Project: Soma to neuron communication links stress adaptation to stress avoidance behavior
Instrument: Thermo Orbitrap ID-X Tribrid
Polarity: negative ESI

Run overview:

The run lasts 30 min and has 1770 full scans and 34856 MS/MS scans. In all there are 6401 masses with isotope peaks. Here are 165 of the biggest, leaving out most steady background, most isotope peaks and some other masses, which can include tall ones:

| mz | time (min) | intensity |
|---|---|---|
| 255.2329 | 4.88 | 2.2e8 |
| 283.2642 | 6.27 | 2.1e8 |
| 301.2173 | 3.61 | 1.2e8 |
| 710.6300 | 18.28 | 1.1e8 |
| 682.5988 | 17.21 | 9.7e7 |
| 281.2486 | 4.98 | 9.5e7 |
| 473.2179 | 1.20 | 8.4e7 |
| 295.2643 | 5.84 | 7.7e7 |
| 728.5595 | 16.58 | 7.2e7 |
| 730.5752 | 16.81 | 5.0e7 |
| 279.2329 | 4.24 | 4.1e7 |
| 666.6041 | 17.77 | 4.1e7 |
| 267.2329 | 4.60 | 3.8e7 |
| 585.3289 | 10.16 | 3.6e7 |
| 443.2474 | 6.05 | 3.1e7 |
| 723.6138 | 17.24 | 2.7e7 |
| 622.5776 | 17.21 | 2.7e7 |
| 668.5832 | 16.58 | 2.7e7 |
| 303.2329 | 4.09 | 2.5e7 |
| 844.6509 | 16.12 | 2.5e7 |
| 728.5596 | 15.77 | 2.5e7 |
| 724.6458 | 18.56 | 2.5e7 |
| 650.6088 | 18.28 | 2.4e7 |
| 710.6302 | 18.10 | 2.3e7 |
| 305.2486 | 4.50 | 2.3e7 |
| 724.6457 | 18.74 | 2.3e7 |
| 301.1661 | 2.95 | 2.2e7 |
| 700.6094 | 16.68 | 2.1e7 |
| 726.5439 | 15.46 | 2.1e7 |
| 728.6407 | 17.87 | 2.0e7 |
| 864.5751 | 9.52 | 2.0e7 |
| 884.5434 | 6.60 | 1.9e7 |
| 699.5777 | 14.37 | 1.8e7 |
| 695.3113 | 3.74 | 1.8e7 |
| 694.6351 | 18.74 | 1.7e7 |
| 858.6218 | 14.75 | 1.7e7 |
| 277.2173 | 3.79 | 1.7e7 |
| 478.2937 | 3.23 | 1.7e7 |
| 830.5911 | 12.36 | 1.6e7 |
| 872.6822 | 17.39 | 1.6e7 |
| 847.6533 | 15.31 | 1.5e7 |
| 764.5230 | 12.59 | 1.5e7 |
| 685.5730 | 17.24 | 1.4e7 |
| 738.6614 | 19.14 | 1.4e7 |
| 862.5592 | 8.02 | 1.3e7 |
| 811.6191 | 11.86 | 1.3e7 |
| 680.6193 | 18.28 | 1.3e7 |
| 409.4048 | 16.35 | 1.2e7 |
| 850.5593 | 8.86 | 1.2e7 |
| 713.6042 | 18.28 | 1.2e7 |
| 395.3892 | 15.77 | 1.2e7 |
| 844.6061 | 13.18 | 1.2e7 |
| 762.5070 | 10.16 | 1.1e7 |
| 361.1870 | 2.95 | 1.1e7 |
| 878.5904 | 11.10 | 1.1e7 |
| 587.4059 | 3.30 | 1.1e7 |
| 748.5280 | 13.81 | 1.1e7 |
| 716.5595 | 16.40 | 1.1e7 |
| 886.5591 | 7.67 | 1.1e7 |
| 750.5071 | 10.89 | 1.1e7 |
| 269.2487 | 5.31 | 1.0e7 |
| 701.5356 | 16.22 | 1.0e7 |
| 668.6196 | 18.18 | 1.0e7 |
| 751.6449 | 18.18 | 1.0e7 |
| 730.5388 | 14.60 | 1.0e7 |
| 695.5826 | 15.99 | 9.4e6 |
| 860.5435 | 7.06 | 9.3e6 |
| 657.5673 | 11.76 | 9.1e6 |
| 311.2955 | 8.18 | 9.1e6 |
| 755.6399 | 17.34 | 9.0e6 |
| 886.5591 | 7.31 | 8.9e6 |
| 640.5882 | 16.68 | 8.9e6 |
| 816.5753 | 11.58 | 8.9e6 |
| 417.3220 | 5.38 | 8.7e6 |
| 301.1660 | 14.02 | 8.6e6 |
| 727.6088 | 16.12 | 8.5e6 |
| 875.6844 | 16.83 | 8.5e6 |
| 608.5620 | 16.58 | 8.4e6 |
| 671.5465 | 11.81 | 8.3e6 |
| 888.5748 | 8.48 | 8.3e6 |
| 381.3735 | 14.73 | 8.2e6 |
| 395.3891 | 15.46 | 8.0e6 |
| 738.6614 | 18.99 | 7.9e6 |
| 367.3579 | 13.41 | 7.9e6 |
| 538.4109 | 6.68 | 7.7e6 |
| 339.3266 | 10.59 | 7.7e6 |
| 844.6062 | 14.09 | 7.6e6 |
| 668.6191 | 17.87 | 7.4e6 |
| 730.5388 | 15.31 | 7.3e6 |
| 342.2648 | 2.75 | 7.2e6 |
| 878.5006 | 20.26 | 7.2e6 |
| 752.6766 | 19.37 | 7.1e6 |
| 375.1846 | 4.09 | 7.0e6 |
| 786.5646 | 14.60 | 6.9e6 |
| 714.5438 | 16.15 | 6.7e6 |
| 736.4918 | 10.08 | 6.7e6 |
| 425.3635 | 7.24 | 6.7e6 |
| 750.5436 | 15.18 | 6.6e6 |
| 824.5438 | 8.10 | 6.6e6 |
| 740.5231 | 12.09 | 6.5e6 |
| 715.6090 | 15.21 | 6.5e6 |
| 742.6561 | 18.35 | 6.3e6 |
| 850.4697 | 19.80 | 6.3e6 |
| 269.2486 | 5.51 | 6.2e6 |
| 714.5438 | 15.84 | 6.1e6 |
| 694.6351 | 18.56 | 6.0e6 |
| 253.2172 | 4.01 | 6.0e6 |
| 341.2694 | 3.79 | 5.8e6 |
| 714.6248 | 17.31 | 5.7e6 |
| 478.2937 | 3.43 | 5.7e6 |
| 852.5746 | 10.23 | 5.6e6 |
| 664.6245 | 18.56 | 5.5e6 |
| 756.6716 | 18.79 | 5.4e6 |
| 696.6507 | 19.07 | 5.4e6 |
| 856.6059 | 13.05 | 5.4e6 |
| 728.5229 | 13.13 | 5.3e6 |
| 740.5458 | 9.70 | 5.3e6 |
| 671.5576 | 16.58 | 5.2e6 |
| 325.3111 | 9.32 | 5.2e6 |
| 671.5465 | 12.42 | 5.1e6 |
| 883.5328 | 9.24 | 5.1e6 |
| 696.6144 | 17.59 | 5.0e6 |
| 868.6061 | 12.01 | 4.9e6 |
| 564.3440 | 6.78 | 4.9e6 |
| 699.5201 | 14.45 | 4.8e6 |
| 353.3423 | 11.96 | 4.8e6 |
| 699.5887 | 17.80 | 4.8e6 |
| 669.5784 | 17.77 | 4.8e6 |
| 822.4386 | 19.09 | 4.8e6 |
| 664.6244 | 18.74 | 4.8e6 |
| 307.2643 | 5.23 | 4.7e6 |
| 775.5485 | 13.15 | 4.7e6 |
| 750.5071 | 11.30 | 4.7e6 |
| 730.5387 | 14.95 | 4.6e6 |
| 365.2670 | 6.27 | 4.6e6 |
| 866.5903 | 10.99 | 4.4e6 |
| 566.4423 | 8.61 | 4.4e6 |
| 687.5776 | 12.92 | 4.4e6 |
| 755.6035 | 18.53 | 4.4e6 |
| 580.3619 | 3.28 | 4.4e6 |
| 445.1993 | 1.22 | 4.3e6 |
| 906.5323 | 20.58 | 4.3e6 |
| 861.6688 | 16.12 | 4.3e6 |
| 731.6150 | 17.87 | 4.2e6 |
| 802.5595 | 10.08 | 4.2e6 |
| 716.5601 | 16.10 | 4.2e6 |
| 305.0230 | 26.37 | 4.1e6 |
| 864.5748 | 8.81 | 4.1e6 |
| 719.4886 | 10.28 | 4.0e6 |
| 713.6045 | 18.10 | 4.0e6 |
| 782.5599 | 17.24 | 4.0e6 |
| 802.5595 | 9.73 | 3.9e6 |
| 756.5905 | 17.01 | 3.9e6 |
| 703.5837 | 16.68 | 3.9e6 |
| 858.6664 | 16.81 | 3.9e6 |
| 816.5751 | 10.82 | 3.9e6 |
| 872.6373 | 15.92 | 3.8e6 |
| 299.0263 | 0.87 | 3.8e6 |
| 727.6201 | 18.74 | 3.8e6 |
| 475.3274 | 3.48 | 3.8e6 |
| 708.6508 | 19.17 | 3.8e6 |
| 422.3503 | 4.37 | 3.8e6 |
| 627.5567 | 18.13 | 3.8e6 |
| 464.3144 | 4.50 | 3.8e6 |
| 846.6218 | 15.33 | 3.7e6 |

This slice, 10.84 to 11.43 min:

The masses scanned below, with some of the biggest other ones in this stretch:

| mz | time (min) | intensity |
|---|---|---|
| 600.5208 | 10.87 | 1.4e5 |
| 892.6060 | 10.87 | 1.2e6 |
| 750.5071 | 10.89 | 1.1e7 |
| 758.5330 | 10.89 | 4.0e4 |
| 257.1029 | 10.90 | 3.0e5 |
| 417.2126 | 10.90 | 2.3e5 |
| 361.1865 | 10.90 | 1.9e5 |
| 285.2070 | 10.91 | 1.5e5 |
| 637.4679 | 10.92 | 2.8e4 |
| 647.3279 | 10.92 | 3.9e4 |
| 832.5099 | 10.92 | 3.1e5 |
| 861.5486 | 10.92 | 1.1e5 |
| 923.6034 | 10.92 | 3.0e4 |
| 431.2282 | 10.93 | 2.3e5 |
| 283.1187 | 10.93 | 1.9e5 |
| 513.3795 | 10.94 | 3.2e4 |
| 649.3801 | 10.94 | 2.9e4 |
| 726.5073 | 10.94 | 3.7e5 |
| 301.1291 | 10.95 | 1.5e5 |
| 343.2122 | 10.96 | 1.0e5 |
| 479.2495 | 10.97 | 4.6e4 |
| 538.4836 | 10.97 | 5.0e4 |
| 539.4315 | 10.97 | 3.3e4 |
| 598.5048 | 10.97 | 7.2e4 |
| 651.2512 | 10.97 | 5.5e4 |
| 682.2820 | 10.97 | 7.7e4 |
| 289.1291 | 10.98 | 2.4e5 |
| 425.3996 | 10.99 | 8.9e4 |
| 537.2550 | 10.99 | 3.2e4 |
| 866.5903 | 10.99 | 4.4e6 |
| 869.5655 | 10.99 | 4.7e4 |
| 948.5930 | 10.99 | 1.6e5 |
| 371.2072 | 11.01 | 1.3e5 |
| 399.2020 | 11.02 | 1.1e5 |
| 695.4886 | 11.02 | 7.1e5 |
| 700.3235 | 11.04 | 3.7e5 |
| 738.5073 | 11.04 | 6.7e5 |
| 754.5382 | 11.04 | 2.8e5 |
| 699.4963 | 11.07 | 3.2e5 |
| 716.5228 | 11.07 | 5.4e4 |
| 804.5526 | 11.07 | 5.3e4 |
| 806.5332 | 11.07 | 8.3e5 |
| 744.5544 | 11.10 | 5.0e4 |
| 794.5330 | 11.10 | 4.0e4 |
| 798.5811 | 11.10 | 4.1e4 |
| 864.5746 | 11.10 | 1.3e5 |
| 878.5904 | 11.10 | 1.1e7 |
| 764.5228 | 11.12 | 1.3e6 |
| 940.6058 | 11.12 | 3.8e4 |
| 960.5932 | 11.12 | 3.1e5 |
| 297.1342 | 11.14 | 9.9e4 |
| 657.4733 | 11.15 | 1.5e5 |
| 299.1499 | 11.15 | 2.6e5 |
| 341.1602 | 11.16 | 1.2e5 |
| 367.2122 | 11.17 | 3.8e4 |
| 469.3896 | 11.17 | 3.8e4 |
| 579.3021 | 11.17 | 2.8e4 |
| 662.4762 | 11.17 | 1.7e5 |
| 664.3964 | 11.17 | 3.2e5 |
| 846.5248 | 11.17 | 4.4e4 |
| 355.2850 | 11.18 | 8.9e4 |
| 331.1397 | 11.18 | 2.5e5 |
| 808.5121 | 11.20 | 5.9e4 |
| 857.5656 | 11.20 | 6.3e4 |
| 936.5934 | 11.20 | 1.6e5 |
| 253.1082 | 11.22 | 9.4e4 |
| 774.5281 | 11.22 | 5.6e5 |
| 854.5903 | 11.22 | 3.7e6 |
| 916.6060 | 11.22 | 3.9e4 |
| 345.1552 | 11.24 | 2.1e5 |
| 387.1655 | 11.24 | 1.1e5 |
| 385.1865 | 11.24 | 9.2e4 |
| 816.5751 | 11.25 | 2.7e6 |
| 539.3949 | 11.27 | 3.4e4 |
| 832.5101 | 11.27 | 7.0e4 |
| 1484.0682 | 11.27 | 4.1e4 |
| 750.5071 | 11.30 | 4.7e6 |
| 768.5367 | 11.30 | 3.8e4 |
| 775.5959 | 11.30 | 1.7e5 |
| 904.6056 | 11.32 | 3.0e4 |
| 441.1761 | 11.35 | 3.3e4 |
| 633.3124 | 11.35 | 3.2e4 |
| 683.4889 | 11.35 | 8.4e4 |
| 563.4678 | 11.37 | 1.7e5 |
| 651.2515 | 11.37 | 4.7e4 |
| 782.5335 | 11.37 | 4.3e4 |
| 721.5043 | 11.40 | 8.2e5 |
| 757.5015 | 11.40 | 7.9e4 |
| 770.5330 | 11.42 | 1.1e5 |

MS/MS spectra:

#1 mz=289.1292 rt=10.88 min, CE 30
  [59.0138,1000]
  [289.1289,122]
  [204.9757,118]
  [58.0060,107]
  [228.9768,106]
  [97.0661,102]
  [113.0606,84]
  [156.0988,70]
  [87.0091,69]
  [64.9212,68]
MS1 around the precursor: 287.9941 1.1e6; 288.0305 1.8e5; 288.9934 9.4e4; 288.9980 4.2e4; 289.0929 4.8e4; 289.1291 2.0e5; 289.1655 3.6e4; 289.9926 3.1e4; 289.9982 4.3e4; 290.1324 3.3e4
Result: Best ion formula, uncertain: C13H21O7-. The spectrum may be mixed.
Fragment ions: 59.0138 C2H3O2-; 87.0091 C3H3O3-; 97.0661 C6H9O-; 113.0606 C6H9O2-; 289.1289 C13H21O7- (precursor)

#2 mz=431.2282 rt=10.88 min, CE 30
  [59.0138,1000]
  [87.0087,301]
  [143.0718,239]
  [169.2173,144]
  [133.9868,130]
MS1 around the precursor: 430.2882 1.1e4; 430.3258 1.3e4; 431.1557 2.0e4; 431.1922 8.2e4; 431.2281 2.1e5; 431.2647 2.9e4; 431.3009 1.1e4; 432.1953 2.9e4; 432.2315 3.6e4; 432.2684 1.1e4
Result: Best ion formula, uncertain: C21H35O9-.
Fragment ions: 59.0138 C2H3O2-; 87.0087 C3H3O3-; 143.0718 C7H11O3-

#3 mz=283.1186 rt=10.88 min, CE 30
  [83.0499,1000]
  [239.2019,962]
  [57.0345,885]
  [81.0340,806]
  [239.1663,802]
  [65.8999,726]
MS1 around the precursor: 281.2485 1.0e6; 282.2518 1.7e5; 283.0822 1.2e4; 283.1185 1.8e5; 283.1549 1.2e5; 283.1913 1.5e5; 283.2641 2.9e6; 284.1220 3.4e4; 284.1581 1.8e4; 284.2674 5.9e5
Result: Composition C14H19O6-; not identified further. A better scan would help confirm this. The spectrum may be mixed.
Fragment ions: 57.0345 C3H5O-; 81.0340 C5H5O-; 83.0499 C5H7O-

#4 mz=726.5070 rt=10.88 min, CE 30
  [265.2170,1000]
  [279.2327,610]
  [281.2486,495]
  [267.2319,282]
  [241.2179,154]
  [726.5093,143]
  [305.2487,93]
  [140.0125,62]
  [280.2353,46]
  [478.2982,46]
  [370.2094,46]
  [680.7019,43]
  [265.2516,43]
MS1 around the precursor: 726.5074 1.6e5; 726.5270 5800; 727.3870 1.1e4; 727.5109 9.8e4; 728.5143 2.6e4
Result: Fragments are those of a phosphatidylethanolamine. Mass fits PE 35:3, C40H74NO8P, as [M-H]-. Only the total of carbons and double bonds is known.
Fragment ions: 140.0125 C2H7NO4P-; 241.2179 C15H29O2-; 265.2170 C17H29O2-; 279.2327 C18H31O2-; 281.2486 C18H33O2-; 305.2487 C20H33O2-; 726.5093 C40H73NO8P- (precursor)

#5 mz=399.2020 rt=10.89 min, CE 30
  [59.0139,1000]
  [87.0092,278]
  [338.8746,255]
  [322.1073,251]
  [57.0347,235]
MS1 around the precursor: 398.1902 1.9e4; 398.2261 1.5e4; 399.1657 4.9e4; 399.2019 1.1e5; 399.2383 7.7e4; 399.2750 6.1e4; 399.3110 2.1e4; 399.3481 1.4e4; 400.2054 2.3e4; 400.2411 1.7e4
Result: Composition C20H31O8-; not identified further.
Fragment ions: 57.0347 C3H5O-; 59.0139 C2H3O2-; 87.0092 C3H3O3-

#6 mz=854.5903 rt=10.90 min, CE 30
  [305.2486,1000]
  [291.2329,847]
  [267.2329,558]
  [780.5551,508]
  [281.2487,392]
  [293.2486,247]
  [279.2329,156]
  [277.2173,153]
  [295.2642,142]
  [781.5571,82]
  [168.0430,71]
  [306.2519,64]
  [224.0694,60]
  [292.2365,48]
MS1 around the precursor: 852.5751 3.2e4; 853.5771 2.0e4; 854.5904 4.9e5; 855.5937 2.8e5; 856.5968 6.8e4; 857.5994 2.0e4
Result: PC 37:4, C45H82NO8P, [M+CH3COO]-; phosphatidylcholine by its class-specific fragments. Only the total of carbons and double bonds is known.
Fragment ions: 168.0430 C4H11NO4P-; 224.0694 C7H15NO5P-; 267.2329 C17H31O2-; 277.2173 C18H29O2-; 279.2329 C18H31O2-; 281.2487 C18H33O2-; 291.2329 C19H31O2-; 293.2486 C19H33O2-; 295.2642 C19H35O2-; 305.2486 C20H33O2-; 780.5551 C44H79NO8P-

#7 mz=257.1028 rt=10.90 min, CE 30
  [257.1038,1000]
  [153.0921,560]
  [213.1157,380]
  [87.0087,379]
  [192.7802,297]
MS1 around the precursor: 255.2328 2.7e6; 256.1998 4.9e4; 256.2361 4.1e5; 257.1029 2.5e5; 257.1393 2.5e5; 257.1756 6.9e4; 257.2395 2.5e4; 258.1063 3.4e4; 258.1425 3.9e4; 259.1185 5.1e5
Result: Composition C12H17O6-; not identified further.
Fragment ions: 87.0087 C3H3O3-; 153.0921 C9H13O2-; 257.1038 C12H17O6- (precursor)

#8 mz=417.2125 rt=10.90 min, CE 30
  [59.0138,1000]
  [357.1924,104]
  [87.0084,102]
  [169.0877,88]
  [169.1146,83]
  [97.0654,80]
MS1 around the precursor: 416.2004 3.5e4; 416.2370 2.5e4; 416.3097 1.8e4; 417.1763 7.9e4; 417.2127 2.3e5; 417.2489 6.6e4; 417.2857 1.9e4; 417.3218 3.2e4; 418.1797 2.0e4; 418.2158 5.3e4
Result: Composition C20H33O9-; not identified further.
Fragment ions: 59.0138 C2H3O2-; 87.0084 C3H3O3-; 97.0654 C6H9O-; 169.0877 C9H13O3-; 357.1924 C18H29O7-

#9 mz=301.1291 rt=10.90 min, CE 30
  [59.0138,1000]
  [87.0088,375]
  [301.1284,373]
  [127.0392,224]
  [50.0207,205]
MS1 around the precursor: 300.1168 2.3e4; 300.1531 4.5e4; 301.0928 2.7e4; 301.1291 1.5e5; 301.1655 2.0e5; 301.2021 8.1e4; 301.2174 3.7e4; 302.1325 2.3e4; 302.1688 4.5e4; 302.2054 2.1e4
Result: Composition C14H21O7-; not identified further.
Fragment ions: 59.0138 C2H3O2-; 87.0088 C3H3O3-; 127.0392 C6H7O3-; 301.1284 C14H21O7- (precursor)

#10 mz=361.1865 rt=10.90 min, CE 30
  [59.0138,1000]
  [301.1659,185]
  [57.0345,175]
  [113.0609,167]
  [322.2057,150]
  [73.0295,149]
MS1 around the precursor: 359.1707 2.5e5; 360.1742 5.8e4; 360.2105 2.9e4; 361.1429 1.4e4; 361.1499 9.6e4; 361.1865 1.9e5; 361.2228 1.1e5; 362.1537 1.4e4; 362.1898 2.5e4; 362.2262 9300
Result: Composition C17H29O8-; not identified further.
Fragment ions: 57.0345 C3H5O-; 59.0138 C2H3O2-; 73.0295 C3H5O2-; 113.0609 C6H9O2-; 301.1659 C15H25O6-

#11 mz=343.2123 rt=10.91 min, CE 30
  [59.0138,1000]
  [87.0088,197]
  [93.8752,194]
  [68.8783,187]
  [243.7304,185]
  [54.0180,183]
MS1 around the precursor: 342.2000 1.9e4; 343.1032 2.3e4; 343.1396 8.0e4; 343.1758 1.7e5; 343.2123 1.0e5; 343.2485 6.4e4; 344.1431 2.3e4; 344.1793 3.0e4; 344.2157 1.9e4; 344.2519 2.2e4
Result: Composition C18H31O6-; not identified further.
Fragment ions: 59.0138 C2H3O2-; 87.0088 C3H3O3-

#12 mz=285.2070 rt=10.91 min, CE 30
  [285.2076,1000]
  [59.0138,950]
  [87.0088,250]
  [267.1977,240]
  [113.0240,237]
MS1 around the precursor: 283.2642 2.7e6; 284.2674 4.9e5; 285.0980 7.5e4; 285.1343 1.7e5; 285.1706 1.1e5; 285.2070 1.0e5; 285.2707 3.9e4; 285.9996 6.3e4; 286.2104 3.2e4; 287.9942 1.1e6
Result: Composition C16H29O4-; not identified further.
Fragment ions: 59.0138 C2H3O2-; 87.0088 C3H3O3-; 113.0240 C5H5O3-; 285.2076 C16H29O4- (precursor)

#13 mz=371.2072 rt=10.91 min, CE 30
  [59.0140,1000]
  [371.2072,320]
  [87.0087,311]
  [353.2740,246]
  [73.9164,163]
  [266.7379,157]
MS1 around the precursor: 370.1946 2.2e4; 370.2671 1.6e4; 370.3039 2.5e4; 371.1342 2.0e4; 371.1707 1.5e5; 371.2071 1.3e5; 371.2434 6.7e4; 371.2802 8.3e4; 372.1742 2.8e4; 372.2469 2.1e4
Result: Composition C19H31O7-; not identified further.
Fragment ions: 59.0140 C2H3O2-; 87.0087 C3H3O3-; 371.2072 C19H31O7- (precursor)

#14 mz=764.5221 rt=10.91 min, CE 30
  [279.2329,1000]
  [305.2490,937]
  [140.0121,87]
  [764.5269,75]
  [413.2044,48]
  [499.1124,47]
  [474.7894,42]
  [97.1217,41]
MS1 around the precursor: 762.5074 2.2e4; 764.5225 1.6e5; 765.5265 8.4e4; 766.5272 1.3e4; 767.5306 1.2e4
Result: PE 18:2_20:3, C43H76NO8P, [M-H]-; phosphatidylethanolamine by its class-specific fragments. Chain lengths come from the fragments; sn-positions and double-bond positions are open.
Fragment ions: 140.0121 C2H7NO4P-; 279.2329 C18H31O2-; 305.2490 C20H33O2-; 764.5269 C43H75NO8P- (precursor)

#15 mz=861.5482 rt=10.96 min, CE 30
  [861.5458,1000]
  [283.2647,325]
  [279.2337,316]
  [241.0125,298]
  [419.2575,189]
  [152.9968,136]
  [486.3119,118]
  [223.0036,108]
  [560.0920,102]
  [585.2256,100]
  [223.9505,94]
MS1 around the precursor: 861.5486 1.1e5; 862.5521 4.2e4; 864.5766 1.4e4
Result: PI 18:0_18:2, C45H83O13P, [M-H]-; phosphatidylinositol by its class-specific fragments.
Fragment ions: 152.9968 C3H6O5P-; 241.0125 C6H10O8P-; 279.2337 C18H31O2-; 283.2647 C18H35O2-; 419.2575 C21H40O6P-; 486.3119 C26H47O6P-•; 861.5458 C45H82O13P- (precursor)

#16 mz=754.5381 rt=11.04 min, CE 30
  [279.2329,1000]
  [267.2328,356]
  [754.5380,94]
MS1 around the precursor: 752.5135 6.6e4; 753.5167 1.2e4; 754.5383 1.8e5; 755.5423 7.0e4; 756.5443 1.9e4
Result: Ion C42H77NO8P-, likely [M-H]- of C42H78NO8P; structure open. Likely class: Glycerophospholipids.
Fragment ions: 267.2328 C17H31O2-; 279.2329 C18H31O2-; 754.5380 C42H77NO8P- (precursor)

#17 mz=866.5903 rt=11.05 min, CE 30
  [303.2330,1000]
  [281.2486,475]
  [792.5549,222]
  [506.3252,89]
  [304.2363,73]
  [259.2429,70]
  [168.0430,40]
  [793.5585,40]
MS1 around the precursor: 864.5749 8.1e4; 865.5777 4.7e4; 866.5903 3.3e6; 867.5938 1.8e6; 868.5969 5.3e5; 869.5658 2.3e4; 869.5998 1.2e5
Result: Fragments are those of a phosphatidylcholine. Mass fits PC 18:1_20:4, C46H82NO8P, as [M+CH3COO]-. Double-bond positions are not determined.
Fragment ions: 168.0430 C4H11NO4P-; 259.2429 C19H31-; 281.2486 C18H33O2-; 303.2330 C20H31O2-; 506.3252 C25H49NO7P-; 792.5549 C45H79NO8P-

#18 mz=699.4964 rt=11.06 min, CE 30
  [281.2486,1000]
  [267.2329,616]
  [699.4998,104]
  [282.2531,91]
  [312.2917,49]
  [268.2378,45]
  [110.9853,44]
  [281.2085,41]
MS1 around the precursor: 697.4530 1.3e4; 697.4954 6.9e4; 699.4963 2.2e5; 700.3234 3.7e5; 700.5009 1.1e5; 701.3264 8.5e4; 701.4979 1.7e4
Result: Ion C39H72O8P-, likely [M-H]- of C39H73O8P; structure open. Likely class: Glycerophospholipids.
Fragment ions: 110.9853 CH4O4P-; 267.2329 C17H31O2-; 281.2486 C18H33O2-; 699.4998 C39H72O8P- (precursor)
Structure candidates for C39H73O8P [M-H]-, most likely first: CCCCCCCC=CCCCCCCCC(=O)OC(COC(=O)CCCCCCCC=CCCCCCCCC)COP(=O)(O)OC, p=0.21; CCCCCCCC=CCCCCCCCC(=O)OCC(COP(=O)(O)OC)OC(=O)CCCCCCCC=CCCCCCCCC, p=0.21; CCCCCCC=CCC=CCCCCCCCC(=O)OC(COC(=O)CCCCCCCCCCCCCCC)COP(=O)(O)OC, p=0.05; something else, p=0.53

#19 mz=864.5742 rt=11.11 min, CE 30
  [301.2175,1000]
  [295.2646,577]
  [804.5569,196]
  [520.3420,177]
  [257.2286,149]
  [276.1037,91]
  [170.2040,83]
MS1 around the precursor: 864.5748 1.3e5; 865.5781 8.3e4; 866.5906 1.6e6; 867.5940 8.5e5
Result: [M+HCOO]- of PC 19:1_20:5, C47H82NO8P (rule-based lipid annotation).
Fragment ions: 276.1037 C18H14NO2-; 295.2646 C19H35O2-; 301.2175 C20H29O2-; 520.3420 C26H51NO7P-; 804.5569 C46H79NO8P-

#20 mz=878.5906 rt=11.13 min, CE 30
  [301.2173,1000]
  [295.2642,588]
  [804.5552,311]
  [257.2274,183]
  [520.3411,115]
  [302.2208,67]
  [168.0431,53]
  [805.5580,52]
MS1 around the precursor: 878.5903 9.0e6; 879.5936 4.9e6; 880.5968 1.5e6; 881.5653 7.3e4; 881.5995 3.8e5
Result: Lipid: PC 19:1_20:5 (C47H82NO8P, [M+CH3COO]-). Double-bond positions are not determined.
Fragment ions: 168.0431 C4H11NO4P-; 257.2274 C19H29-; 295.2642 C19H35O2-; 301.2173 C20H29O2-; 520.3411 C26H51NO7P-; 804.5552 C46H79NO8P-

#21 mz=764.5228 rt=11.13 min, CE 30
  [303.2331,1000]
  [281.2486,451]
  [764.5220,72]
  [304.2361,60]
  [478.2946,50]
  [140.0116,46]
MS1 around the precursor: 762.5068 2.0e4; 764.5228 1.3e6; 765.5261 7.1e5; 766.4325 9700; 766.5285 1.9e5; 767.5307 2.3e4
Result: Level 3: PE 18:1_20:4 | C43H76NO8P | [M-H]-.
Fragment ions: 140.0116 C2H7NO4P-; 281.2486 C18H33O2-; 303.2331 C20H31O2-; 478.2946 C23H45NO7P-; 764.5220 C43H75NO8P- (precursor)

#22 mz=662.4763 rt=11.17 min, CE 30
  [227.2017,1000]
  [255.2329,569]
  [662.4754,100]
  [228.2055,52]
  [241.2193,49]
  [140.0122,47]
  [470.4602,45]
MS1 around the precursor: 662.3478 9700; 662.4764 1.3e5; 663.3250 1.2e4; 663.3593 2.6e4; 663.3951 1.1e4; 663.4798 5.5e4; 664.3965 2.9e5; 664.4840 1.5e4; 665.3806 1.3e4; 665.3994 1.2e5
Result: Lipid: PE 14:0_16:0 (C35H70NO8P, [M-H]-). The spectrum gives chain length, not branching or attachment site.
Fragment ions: 140.0122 C2H7NO4P-; 227.2017 C14H27O2-; 255.2329 C16H31O2-; 662.4754 C35H69NO8P- (precursor)

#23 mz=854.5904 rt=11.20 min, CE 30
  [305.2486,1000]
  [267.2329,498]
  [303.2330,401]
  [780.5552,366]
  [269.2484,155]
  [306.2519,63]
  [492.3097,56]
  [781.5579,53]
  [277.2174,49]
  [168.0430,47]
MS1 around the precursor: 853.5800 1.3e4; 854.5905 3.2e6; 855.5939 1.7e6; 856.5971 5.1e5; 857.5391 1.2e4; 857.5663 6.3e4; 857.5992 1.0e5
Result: Level 3: PC 17:1_20:3 | C45H82NO8P | [M+CH3COO]-.
Fragment ions: 168.0430 C4H11NO4P-; 267.2329 C17H31O2-; 269.2484 C17H33O2-; 277.2174 C18H29O2-; 303.2330 C20H31O2-; 305.2486 C20H33O2-; 492.3097 C24H47NO7P-; 780.5552 C44H79NO8P-

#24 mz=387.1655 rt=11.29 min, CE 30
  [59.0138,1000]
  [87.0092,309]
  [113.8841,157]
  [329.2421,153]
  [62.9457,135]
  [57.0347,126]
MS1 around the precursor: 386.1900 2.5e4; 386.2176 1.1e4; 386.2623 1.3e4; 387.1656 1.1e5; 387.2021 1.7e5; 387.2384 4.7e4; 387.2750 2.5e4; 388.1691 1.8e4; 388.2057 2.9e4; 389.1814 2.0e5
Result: Best ion formula, uncertain: C18H27O9-. The spectrum may be mixed.
Fragment ions: 57.0347 C3H5O-; 59.0138 C2H3O2-; 87.0092 C3H3O3-

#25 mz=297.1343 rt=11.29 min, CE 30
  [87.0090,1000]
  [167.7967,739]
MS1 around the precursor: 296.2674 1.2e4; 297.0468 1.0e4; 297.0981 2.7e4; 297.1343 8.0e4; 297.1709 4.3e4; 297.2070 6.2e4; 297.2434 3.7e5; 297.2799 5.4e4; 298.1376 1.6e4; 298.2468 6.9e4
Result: Best ion formula, uncertain: C15H21O6-. This ion alone may not settle the call. The spectrum may be mixed.
Fragment ions: 87.0090 C3H3O3-

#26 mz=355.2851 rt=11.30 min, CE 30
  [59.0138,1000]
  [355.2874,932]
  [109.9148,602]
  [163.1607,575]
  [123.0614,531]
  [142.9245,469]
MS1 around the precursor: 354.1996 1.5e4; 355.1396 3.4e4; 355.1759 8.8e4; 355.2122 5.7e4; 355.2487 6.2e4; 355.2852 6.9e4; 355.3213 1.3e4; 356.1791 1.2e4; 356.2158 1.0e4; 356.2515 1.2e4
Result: Composition C21H39O4-; not identified further. Some main peaks are unassigned, so the spectrum may be mixed. The spectrum may be mixed.

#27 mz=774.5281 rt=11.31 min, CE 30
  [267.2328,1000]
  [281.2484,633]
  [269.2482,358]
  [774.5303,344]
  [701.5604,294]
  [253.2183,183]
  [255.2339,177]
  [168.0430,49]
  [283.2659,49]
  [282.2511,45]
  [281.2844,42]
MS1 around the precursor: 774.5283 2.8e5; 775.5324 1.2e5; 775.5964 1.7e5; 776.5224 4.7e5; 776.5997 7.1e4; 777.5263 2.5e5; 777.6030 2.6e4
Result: Ion C41H77NO10P-, likely [M-H]- of C41H78NO10P; structure open. Likely class: Glycerophospholipids.
Fragment ions: 168.0430 C4H11NO4P-; 255.2339 C16H31O2-; 267.2328 C17H31O2-; 269.2482 C17H33O2-; 281.2484 C18H33O2-; 281.2844 C19H37O-; 774.5303 C41H77NO10P- (precursor)

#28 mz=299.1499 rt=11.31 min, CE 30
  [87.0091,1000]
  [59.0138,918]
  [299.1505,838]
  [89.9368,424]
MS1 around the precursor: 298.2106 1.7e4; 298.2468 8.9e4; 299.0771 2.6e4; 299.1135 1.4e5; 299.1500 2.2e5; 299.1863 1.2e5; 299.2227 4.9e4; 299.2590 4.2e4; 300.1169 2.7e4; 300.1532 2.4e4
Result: Best ion formula, uncertain: C15H23O6-. The spectrum may be mixed.
Fragment ions: 59.0138 C2H3O2-; 87.0091 C3H3O3-; 299.1505 C15H23O6- (precursor)

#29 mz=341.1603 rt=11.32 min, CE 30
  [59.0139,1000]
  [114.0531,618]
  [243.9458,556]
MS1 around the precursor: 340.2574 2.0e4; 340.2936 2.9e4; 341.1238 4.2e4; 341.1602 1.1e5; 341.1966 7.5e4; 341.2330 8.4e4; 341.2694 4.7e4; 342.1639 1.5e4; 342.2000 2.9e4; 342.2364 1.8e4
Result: Composition C17H25O7-; not identified further. A better scan would help confirm this. The spectrum may be mixed.

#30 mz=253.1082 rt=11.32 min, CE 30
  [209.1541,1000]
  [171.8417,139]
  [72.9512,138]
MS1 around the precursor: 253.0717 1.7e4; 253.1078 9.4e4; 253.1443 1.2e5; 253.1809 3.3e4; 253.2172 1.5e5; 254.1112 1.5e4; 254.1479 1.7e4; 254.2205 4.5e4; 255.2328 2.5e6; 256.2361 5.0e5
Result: Best ion formula, uncertain: C13H17O5-. This ion alone may not settle the call. Some main peaks are unassigned, so the spectrum may be mixed. The spectrum may be mixed.

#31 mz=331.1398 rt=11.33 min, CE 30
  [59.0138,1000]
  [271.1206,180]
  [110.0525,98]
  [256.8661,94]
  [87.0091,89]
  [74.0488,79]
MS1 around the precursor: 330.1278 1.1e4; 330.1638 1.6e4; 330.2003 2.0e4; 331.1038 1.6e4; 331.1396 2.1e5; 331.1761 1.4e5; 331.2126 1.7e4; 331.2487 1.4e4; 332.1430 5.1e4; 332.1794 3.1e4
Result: Best ion formula, uncertain: C15H23O8-.
Fragment ions: 59.0138 C2H3O2-; 87.0091 C3H3O3-

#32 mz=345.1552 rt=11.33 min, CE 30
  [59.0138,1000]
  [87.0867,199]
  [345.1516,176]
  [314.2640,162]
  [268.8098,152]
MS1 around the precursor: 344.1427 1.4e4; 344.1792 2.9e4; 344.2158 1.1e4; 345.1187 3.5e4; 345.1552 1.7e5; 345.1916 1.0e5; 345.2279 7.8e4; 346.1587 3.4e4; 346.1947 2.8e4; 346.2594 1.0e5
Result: Best ion formula, uncertain: C16H25O8-. The spectrum may be mixed.
Fragment ions: 59.0138 C2H3O2-; 345.1516 C16H25O8- (precursor)

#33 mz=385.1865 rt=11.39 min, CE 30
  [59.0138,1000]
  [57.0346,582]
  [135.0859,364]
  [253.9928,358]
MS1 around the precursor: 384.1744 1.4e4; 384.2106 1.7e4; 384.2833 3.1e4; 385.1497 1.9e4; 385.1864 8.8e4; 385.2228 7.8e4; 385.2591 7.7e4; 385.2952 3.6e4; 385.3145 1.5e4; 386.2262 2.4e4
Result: Best ion formula, uncertain: C19H29O8-. The spectrum may be mixed.
Fragment ions: 57.0346 C3H5O-; 59.0138 C2H3O2-

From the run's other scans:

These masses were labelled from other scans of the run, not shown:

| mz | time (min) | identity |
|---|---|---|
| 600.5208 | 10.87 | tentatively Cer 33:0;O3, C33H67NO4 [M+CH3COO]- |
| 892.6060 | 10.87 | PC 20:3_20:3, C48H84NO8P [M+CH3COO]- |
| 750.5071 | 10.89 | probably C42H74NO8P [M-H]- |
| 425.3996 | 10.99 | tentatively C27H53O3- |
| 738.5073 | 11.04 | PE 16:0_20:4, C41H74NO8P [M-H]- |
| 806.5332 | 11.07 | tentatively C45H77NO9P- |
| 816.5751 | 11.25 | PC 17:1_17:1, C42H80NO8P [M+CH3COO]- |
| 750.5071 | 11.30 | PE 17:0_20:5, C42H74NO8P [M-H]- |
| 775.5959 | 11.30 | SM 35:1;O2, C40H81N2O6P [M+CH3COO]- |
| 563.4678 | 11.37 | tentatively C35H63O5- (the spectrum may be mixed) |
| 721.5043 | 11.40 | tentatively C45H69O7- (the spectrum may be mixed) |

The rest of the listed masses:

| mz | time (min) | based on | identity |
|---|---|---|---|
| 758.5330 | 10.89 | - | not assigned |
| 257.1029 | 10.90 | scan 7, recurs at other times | C12H17O6- (perhaps background, or a peak's tail) |
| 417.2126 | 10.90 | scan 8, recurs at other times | C20H33O9- (perhaps background, or a peak's tail) |
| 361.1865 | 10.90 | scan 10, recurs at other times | C17H29O8- (perhaps background, or a peak's tail) |
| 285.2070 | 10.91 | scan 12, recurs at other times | C16H29O4- (perhaps background, or a peak's tail) |
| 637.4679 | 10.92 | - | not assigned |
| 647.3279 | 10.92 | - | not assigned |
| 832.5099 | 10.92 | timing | probably [M-H+CH3COONa]- of the molecule that gives 750.5071 (C42H74NO8P) |
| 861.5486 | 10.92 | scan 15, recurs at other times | PI 18:0_18:2, C45H83O13P [M-H]- (perhaps background, or a peak's tail) |
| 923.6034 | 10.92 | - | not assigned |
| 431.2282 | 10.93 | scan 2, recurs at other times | tentatively C21H35O9- (perhaps background, or a peak's tail) |
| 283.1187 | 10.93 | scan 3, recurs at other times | probably C14H19O6- (the spectrum may be mixed) (perhaps background, or a peak's tail) |
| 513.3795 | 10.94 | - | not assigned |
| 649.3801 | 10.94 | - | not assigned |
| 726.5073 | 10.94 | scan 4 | PE 35:3, C40H74NO8P [M-H]- |
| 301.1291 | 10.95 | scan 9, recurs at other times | C14H21O7- (perhaps background, or a peak's tail) |
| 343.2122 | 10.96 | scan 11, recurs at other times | C18H31O6- (perhaps background, or a peak's tail) |
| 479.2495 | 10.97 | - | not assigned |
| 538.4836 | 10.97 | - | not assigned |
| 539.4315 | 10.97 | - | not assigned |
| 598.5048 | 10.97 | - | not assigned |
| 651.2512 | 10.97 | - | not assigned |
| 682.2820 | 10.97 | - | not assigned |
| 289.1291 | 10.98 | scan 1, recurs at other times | tentatively C13H21O7- (the spectrum may be mixed) (perhaps background, or a peak's tail) |
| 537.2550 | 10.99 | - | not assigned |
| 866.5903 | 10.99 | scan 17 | PC 18:1_20:4, C46H82NO8P [M+CH3COO]- |
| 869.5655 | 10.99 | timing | probably [M+NO3]- of the molecule that gives 866.5903 (PC 18:1_20:4) |
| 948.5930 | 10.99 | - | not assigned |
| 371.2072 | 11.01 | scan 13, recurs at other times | C19H31O7- (perhaps background, or a peak's tail) |
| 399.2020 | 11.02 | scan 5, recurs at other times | C20H31O8- (perhaps background, or a peak's tail) |
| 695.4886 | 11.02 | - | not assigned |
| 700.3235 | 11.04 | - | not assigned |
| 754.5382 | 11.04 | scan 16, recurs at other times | probably C42H78NO8P [M-H]- (perhaps background, or a peak's tail) |
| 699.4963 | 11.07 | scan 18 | probably C39H73O8P [M-H]- |
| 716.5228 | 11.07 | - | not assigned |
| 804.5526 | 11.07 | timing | probably an in-source fragment of the molecule that gives 878.5904 (PC 19:1_20:5) |
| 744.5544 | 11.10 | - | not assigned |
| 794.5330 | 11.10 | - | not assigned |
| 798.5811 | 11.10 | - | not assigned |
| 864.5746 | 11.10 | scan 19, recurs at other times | PC 19:1_20:5, C47H82NO8P [M+HCOO]- (perhaps background, or a peak's tail) |
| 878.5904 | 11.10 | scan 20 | PC 19:1_20:5, C47H82NO8P [M+CH3COO]- |
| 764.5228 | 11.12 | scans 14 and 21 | PE 18:2_20:3, C43H76NO8P [M-H]- |
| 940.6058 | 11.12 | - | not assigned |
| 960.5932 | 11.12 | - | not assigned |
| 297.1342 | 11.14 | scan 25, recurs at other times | tentatively C15H21O6- (the spectrum may be mixed) (perhaps background, or a peak's tail) |
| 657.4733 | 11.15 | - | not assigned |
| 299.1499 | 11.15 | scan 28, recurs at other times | tentatively C15H23O6- (the spectrum may be mixed) (perhaps background, or a peak's tail) |
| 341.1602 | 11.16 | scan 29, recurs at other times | probably C17H25O7- (the spectrum may be mixed) (perhaps background, or a peak's tail) |
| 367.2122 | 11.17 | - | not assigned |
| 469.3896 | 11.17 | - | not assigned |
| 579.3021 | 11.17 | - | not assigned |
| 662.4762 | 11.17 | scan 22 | PE 14:0_16:0, C35H70NO8P [M-H]- |
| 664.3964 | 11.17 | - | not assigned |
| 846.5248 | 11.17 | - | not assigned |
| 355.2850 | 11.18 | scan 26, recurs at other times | probably C21H39O4- (the spectrum may be mixed) (perhaps background, or a peak's tail) |
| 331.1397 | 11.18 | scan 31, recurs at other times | tentatively C15H23O8- (perhaps background, or a peak's tail) |
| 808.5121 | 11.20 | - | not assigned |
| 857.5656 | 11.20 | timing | probably [M+NO3]- of the molecule that gives 854.5903 (PC 37:4) |
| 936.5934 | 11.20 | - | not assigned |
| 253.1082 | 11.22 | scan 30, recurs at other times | tentatively C13H17O5- (the spectrum may be mixed) (perhaps background, or a peak's tail) |
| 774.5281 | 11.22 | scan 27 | probably C41H78NO10P [M-H]- |
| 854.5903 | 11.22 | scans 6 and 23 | PC 37:4, C45H82NO8P [M+CH3COO]- |
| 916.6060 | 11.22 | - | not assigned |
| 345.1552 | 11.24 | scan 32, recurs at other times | tentatively C16H25O8- (the spectrum may be mixed) (perhaps background, or a peak's tail) |
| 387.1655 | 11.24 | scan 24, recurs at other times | tentatively C18H27O9- (the spectrum may be mixed) (perhaps background, or a peak's tail) |
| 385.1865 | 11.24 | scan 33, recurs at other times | tentatively C19H29O8- (the spectrum may be mixed) (perhaps background, or a peak's tail) |
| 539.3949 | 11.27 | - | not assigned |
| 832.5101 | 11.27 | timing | probably [M-H+CH3COONa]- of the molecule that gives 750.5071 (PE 17:0_20:5) |
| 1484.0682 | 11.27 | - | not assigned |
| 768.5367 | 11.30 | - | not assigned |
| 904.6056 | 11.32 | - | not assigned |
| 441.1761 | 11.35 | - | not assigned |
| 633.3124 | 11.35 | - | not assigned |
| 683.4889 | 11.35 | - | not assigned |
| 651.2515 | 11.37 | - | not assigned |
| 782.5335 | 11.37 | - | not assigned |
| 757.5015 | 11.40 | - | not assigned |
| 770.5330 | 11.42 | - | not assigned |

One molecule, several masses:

- At 10.89 min, 2 masses probably come from one molecule, C42H74NO8P: 750.5071 [M-H]- and 832.5099 [M-H+CH3COONa]-.
- At 10.99 min, 2 masses probably come from one molecule, PC 18:1_20:4 (C46H82NO8P): 866.5903 [M+CH3COO]- and 869.5655 [M+NO3]-.
- At 11.10 min, 2 masses probably come from one molecule, PC 19:1_20:5 (C47H82NO8P): 878.5904 [M+CH3COO]- and 804.5526 fragment.
- At 11.22 min, 2 masses probably come from one molecule, PC 37:4 (C45H82NO8P): 854.5903 [M+CH3COO]- and 857.5656 [M+NO3]-.
- At 11.30 min, 2 masses probably come from one molecule, PE 17:0_20:5 (C42H74NO8P): 750.5071 [M-H]- and 832.5101 [M-H+CH3COONa]-.